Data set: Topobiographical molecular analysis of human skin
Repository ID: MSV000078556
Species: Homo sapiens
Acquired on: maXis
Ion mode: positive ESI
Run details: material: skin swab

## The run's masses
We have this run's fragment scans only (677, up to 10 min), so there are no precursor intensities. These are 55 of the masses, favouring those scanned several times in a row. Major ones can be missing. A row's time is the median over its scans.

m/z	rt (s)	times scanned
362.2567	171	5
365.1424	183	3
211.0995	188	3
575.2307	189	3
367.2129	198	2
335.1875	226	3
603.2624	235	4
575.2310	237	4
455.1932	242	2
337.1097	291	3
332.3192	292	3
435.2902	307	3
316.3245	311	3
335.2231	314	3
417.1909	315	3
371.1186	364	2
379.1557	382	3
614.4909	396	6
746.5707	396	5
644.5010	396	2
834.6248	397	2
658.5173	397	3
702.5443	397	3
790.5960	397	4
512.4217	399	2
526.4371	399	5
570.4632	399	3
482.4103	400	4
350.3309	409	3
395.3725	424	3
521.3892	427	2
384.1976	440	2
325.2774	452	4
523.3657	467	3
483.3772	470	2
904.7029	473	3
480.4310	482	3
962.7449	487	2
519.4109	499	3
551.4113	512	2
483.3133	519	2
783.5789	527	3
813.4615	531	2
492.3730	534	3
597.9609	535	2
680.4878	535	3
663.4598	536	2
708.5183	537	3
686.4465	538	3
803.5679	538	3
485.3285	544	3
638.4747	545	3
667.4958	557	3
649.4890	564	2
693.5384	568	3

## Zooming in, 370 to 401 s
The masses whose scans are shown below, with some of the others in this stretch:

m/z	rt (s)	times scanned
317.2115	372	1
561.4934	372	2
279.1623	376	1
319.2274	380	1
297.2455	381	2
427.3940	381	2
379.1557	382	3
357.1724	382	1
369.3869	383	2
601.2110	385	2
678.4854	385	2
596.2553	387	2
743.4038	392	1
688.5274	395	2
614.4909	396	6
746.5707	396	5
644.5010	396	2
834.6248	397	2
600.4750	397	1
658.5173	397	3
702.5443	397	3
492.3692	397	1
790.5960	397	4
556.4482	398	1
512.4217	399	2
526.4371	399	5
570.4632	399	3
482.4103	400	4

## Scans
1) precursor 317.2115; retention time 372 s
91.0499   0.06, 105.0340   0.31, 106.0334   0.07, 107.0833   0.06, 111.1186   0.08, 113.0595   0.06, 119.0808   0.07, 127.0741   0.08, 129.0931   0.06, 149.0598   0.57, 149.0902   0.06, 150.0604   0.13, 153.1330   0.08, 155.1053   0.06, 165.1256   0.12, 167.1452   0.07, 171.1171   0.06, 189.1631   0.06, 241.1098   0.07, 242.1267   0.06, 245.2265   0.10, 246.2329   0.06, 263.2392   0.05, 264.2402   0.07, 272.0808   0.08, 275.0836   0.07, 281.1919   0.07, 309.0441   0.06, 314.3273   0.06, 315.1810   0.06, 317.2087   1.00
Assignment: Tentative composition C20H29O3+. Confidence 0.59.
Peaks: 317.2087 C20H29O3+ (precursor) | 245.2265 C18H29+ | 189.1631 C14H21+ | 171.1171 C13H15+ | 165.1256 C11H17O+ | 155.1053 C9H15O2+ | 149.0598 C9H9O2+ | 127.0741 C7H11O2+ | 113.0595 C6H9O2+ | 107.0833 C8H11+ | 105.0340 C7H5O+

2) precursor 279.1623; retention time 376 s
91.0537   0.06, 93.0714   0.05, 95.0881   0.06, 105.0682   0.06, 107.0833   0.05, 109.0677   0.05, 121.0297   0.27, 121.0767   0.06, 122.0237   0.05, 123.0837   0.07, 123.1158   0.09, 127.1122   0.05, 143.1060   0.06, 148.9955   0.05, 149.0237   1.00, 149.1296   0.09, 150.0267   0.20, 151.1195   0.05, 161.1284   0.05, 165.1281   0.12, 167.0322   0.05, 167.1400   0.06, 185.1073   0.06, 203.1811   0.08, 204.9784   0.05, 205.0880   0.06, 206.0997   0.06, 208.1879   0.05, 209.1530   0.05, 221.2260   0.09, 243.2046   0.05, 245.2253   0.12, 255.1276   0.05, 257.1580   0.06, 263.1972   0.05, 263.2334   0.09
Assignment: Tentative composition C16H23O4+. Confidence 0.66.
Peaks: 209.1530 C13H21O2+ | 167.0322 C8H7O4+ | 165.1281 C11H17O+ | 149.0237 C8H5O3+ | 143.1060 C8H15O2+ | 127.1122 C8H15O+ | 123.1158 C9H15+ | 107.0833 C8H11+ | 105.0682 C8H9+ | 91.0537 C7H7+

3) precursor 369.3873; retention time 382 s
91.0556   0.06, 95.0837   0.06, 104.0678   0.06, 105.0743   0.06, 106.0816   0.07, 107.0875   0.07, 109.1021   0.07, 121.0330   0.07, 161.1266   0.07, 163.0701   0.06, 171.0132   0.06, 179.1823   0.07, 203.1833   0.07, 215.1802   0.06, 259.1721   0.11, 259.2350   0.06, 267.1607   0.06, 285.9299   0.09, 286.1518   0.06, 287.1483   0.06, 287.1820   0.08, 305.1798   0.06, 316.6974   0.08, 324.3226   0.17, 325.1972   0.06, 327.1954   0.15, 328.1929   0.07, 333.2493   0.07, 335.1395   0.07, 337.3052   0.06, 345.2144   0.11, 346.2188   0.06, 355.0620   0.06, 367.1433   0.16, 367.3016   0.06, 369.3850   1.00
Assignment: Tentative composition C23H49N2O+. This scan alone may not settle the call.

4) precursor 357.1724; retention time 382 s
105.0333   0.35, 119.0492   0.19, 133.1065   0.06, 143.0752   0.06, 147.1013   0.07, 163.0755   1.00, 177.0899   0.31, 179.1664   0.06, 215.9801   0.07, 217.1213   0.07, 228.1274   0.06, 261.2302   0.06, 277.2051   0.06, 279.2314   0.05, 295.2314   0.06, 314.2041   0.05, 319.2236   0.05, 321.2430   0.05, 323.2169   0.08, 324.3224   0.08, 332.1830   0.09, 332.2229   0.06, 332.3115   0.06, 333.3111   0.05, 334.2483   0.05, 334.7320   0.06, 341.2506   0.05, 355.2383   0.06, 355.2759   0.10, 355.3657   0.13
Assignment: Tentative composition C21H25O5+. Confidence 0.58.
Peaks: 217.1213 C14H17O2+ | 177.0899 C11H13O2+ | 163.0755 C10H11O2+ | 147.1013 C7H15O3+ | 119.0492 C8H7O+ | 105.0333 C7H5O+

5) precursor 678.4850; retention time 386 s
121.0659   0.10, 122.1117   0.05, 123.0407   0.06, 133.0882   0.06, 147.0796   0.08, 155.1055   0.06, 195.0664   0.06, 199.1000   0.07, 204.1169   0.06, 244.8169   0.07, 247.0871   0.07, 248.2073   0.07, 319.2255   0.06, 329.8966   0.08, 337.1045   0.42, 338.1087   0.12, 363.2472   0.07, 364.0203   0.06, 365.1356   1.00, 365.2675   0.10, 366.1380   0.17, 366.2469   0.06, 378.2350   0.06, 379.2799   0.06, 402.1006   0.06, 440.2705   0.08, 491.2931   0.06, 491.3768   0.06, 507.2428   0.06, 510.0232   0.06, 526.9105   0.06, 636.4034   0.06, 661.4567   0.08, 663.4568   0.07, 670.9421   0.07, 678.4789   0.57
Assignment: Tentative composition C35H68NO11+. This scan alone may not settle the call.

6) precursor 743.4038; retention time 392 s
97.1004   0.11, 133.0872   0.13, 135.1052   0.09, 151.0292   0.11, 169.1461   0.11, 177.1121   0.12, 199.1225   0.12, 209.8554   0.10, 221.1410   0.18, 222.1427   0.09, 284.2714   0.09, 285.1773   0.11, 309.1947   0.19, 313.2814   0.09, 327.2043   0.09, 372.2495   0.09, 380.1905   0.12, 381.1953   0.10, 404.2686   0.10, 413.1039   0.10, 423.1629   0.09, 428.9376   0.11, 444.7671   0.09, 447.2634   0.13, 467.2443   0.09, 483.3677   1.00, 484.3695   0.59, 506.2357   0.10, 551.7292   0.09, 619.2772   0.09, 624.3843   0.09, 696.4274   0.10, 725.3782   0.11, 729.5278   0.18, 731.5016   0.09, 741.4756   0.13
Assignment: Tentatively the lipid PI 25:1;O2 (C34H63O15P, [M+H]+). This scan alone may not settle the call. Confidence 0.61.
Peaks: 725.3782 C34H62O14P+ | 467.2443 C21H39O11+ | 423.1629 C14H32O12P+ | 413.1039 C11H26O14P+ | 327.2043 C18H32O3P+ | 177.1121 C8H17O4+ | 97.1004 C7H13+

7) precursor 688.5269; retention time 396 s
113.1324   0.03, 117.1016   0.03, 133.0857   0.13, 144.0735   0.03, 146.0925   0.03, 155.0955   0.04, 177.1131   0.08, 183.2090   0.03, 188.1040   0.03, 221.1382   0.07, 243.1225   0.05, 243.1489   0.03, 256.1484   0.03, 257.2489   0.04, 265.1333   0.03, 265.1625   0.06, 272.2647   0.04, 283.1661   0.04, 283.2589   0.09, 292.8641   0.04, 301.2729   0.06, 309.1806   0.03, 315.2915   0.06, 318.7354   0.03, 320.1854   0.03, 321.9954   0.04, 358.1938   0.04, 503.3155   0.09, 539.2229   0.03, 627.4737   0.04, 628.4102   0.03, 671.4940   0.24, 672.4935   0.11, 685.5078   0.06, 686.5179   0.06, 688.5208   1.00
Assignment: The ion is C34H74NO12+. This scan alone may not settle the call. Confidence 0.90.
Peaks: 672.4935 C33H70NO12+ | 671.4940 C34H71O12+ | 320.1854 C18H26NO4+ | 309.1806 C21H25O2+ | 301.2729 C18H37O3+ | 283.2589 C18H35O2+ | 283.1661 C19H23O2+ | 265.1625 C12H25O6+ | 257.2489 C16H33O2+ | 243.1225 C12H19O5+ | 221.1382 C10H21O5+ | 183.2090 C13H27+ | 133.0857 C6H13O3+ | 113.1324 C8H17+

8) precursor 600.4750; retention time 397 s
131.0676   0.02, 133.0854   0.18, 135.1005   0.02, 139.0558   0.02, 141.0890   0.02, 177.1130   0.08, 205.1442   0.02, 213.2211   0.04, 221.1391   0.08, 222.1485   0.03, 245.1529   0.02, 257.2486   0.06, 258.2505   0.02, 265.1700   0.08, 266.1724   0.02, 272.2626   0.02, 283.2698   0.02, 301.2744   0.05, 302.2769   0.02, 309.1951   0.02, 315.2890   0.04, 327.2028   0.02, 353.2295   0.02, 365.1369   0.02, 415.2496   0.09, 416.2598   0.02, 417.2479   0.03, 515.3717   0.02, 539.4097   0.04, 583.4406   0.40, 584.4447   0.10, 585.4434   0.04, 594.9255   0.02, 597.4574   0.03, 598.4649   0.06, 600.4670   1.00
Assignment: [M+NH4]+ of C30H62O10; probably Polidocanol, CCCCCCCCCCCCOCCOCCOCCOCCOCCOCCOCCOCCOCCO or a near isomer. Confidence 0.71.
Peaks: 583.4406 C30H63O10+ | 539.4097 C28H59O9+ | 415.2496 C18H39O10+ | 315.2890 C19H39O3+ | 257.2486 C16H33O2+ | 245.1529 C16H21O2+ | 222.1485 C13H20NO2+ | 221.1391 C10H21O5+ | 213.2211 C14H29O+ | 141.0890 C8H13O2+ | 135.1005 C6H15O3+ | 133.0854 C6H13O3+ | 131.0676 C6H11O3+

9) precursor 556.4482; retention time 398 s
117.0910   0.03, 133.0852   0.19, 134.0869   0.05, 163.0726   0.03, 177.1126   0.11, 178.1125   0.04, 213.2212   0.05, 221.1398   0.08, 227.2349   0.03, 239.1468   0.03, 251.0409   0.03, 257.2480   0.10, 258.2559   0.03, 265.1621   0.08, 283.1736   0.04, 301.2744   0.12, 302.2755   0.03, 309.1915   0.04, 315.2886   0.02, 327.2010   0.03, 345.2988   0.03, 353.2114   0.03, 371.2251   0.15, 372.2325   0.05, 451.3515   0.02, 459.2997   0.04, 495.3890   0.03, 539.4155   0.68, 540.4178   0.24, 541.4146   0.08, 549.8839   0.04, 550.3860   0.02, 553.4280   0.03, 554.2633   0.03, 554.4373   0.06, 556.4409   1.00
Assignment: [M+NH4]+ of C28H58O9; a weak lead is Octaethylene glycol monododecyl ether, CCCCCCCCCCCCOCCOCCOCCOCCOCCOCCOCCOCCO or something close to it. Confidence 0.60.
Peaks: 539.4155 C28H59O9+ | 371.2251 C16H35O9+ | 327.2010 C14H31O8+ | 283.1736 C12H27O7+ | 265.1621 C12H25O6+ | 257.2480 C16H33O2+ | 227.2349 C15H31O+ | 213.2212 C14H29O+ | 177.1126 C8H17O4+ | 163.0726 C10H11O2+ | 133.0852 C6H13O3+ | 117.0910 C6H13O2+

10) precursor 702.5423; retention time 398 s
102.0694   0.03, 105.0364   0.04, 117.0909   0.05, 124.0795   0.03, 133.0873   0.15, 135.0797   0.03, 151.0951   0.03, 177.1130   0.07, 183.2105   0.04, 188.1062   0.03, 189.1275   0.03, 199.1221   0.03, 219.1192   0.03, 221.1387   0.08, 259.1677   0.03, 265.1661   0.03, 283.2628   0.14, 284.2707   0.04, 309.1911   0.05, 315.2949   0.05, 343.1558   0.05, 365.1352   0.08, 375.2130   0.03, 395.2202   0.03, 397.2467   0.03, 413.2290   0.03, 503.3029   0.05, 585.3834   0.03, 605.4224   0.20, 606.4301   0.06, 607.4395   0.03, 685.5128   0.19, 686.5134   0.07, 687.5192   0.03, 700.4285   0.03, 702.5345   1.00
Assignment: Tentative composition C35H76NO12+. This scan alone may not settle the call. Confidence 0.56.
Peaks: 702.5345 C35H76NO12+ (precursor) | 685.5128 C35H73O12+ | 607.4395 C32H63O10+ | 503.3029 C22H47O12+ | 309.1911 C14H29O7+ | 283.2628 C18H35O2+ | 259.1677 C17H23O2+ | 221.1387 C10H21O5+ | 219.1192 C10H19O5+ | 189.1275 C13H17O+ | 188.1062 C12H14NO+ | 183.2105 C13H27+ | 151.0951 C6H15O4+ | 135.0797 C9H11O+ | 117.0909 C6H13O2+

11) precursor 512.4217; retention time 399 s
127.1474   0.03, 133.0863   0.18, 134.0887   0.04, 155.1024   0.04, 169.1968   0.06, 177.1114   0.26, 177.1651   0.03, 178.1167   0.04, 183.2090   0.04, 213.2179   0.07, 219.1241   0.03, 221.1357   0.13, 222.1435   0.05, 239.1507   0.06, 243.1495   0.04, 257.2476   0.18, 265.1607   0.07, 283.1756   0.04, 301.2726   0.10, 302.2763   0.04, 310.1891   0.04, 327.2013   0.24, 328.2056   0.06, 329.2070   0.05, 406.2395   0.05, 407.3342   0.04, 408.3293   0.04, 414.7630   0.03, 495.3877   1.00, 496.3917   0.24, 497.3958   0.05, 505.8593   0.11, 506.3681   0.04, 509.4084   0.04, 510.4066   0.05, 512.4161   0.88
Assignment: [M+NH4]+ of C26H54O8; a weak lead is Dodecylheptaglycol, CCCCCCCCCCCCOCCOCCOCCOCCOCCOCCOCCO or something close to it. Confidence 0.53.
Peaks: 512.4161 C26H58NO8+ (precursor) | 495.3877 C26H55O8+ | 408.3293 C21H46NO6+ | 327.2013 C14H31O8+ | 265.1607 C12H25O6+ | 257.2476 C16H33O2+ | 221.1357 C10H21O5+ | 213.2179 C14H29O+ | 183.2090 C13H27+ | 177.1114 C8H17O4+ | 133.0863 C6H13O3+

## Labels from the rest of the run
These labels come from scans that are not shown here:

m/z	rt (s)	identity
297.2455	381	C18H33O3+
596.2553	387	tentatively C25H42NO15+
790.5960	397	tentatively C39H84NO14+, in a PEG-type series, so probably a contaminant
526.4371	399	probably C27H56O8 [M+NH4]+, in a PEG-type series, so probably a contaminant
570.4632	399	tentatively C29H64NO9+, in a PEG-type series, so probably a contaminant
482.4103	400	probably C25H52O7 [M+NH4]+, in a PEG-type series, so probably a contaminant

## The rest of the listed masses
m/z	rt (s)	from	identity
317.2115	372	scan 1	tentatively C20H29O3+
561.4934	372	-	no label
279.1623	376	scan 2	tentatively C16H23O4+
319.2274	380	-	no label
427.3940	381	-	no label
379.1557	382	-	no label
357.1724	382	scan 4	tentatively C21H25O5+
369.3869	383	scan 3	tentatively C23H49N2O+
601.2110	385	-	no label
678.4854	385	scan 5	tentatively C35H68NO11+
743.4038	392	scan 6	tentatively PI 25:1;O2, C34H63O15P [M+H]+
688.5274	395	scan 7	probably C34H74NO12+, in a PEG-type series, so probably a contaminant
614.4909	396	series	likely a PEG-type polymer or detergent, in a series 44.026 Da apart in neutral mass
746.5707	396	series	likely a PEG-type polymer or detergent, in a series 44.026 Da apart in neutral mass
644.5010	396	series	likely a PEG-type polymer or detergent, in a series 44.026 Da apart in neutral mass
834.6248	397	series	likely a PEG-type polymer or detergent, in a series 44.026 Da apart in neutral mass
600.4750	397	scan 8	likely Polidocanol or an isomer, C30H62O10 [M+NH4]+, usually a lab contaminant
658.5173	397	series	likely a PEG-type polymer or detergent, in a series 44.026 Da apart in neutral mass
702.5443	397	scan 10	tentatively C35H76NO12+, in a PEG-type series, so probably a contaminant
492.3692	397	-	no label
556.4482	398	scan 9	tentatively Octaethylene glycol monododecyl ether or an isomer, C28H58O9 [M+NH4]+, usually a lab contaminant
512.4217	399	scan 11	tentatively Dodecylheptaglycol or an isomer, C26H54O8 [M+NH4]+, usually a lab contaminant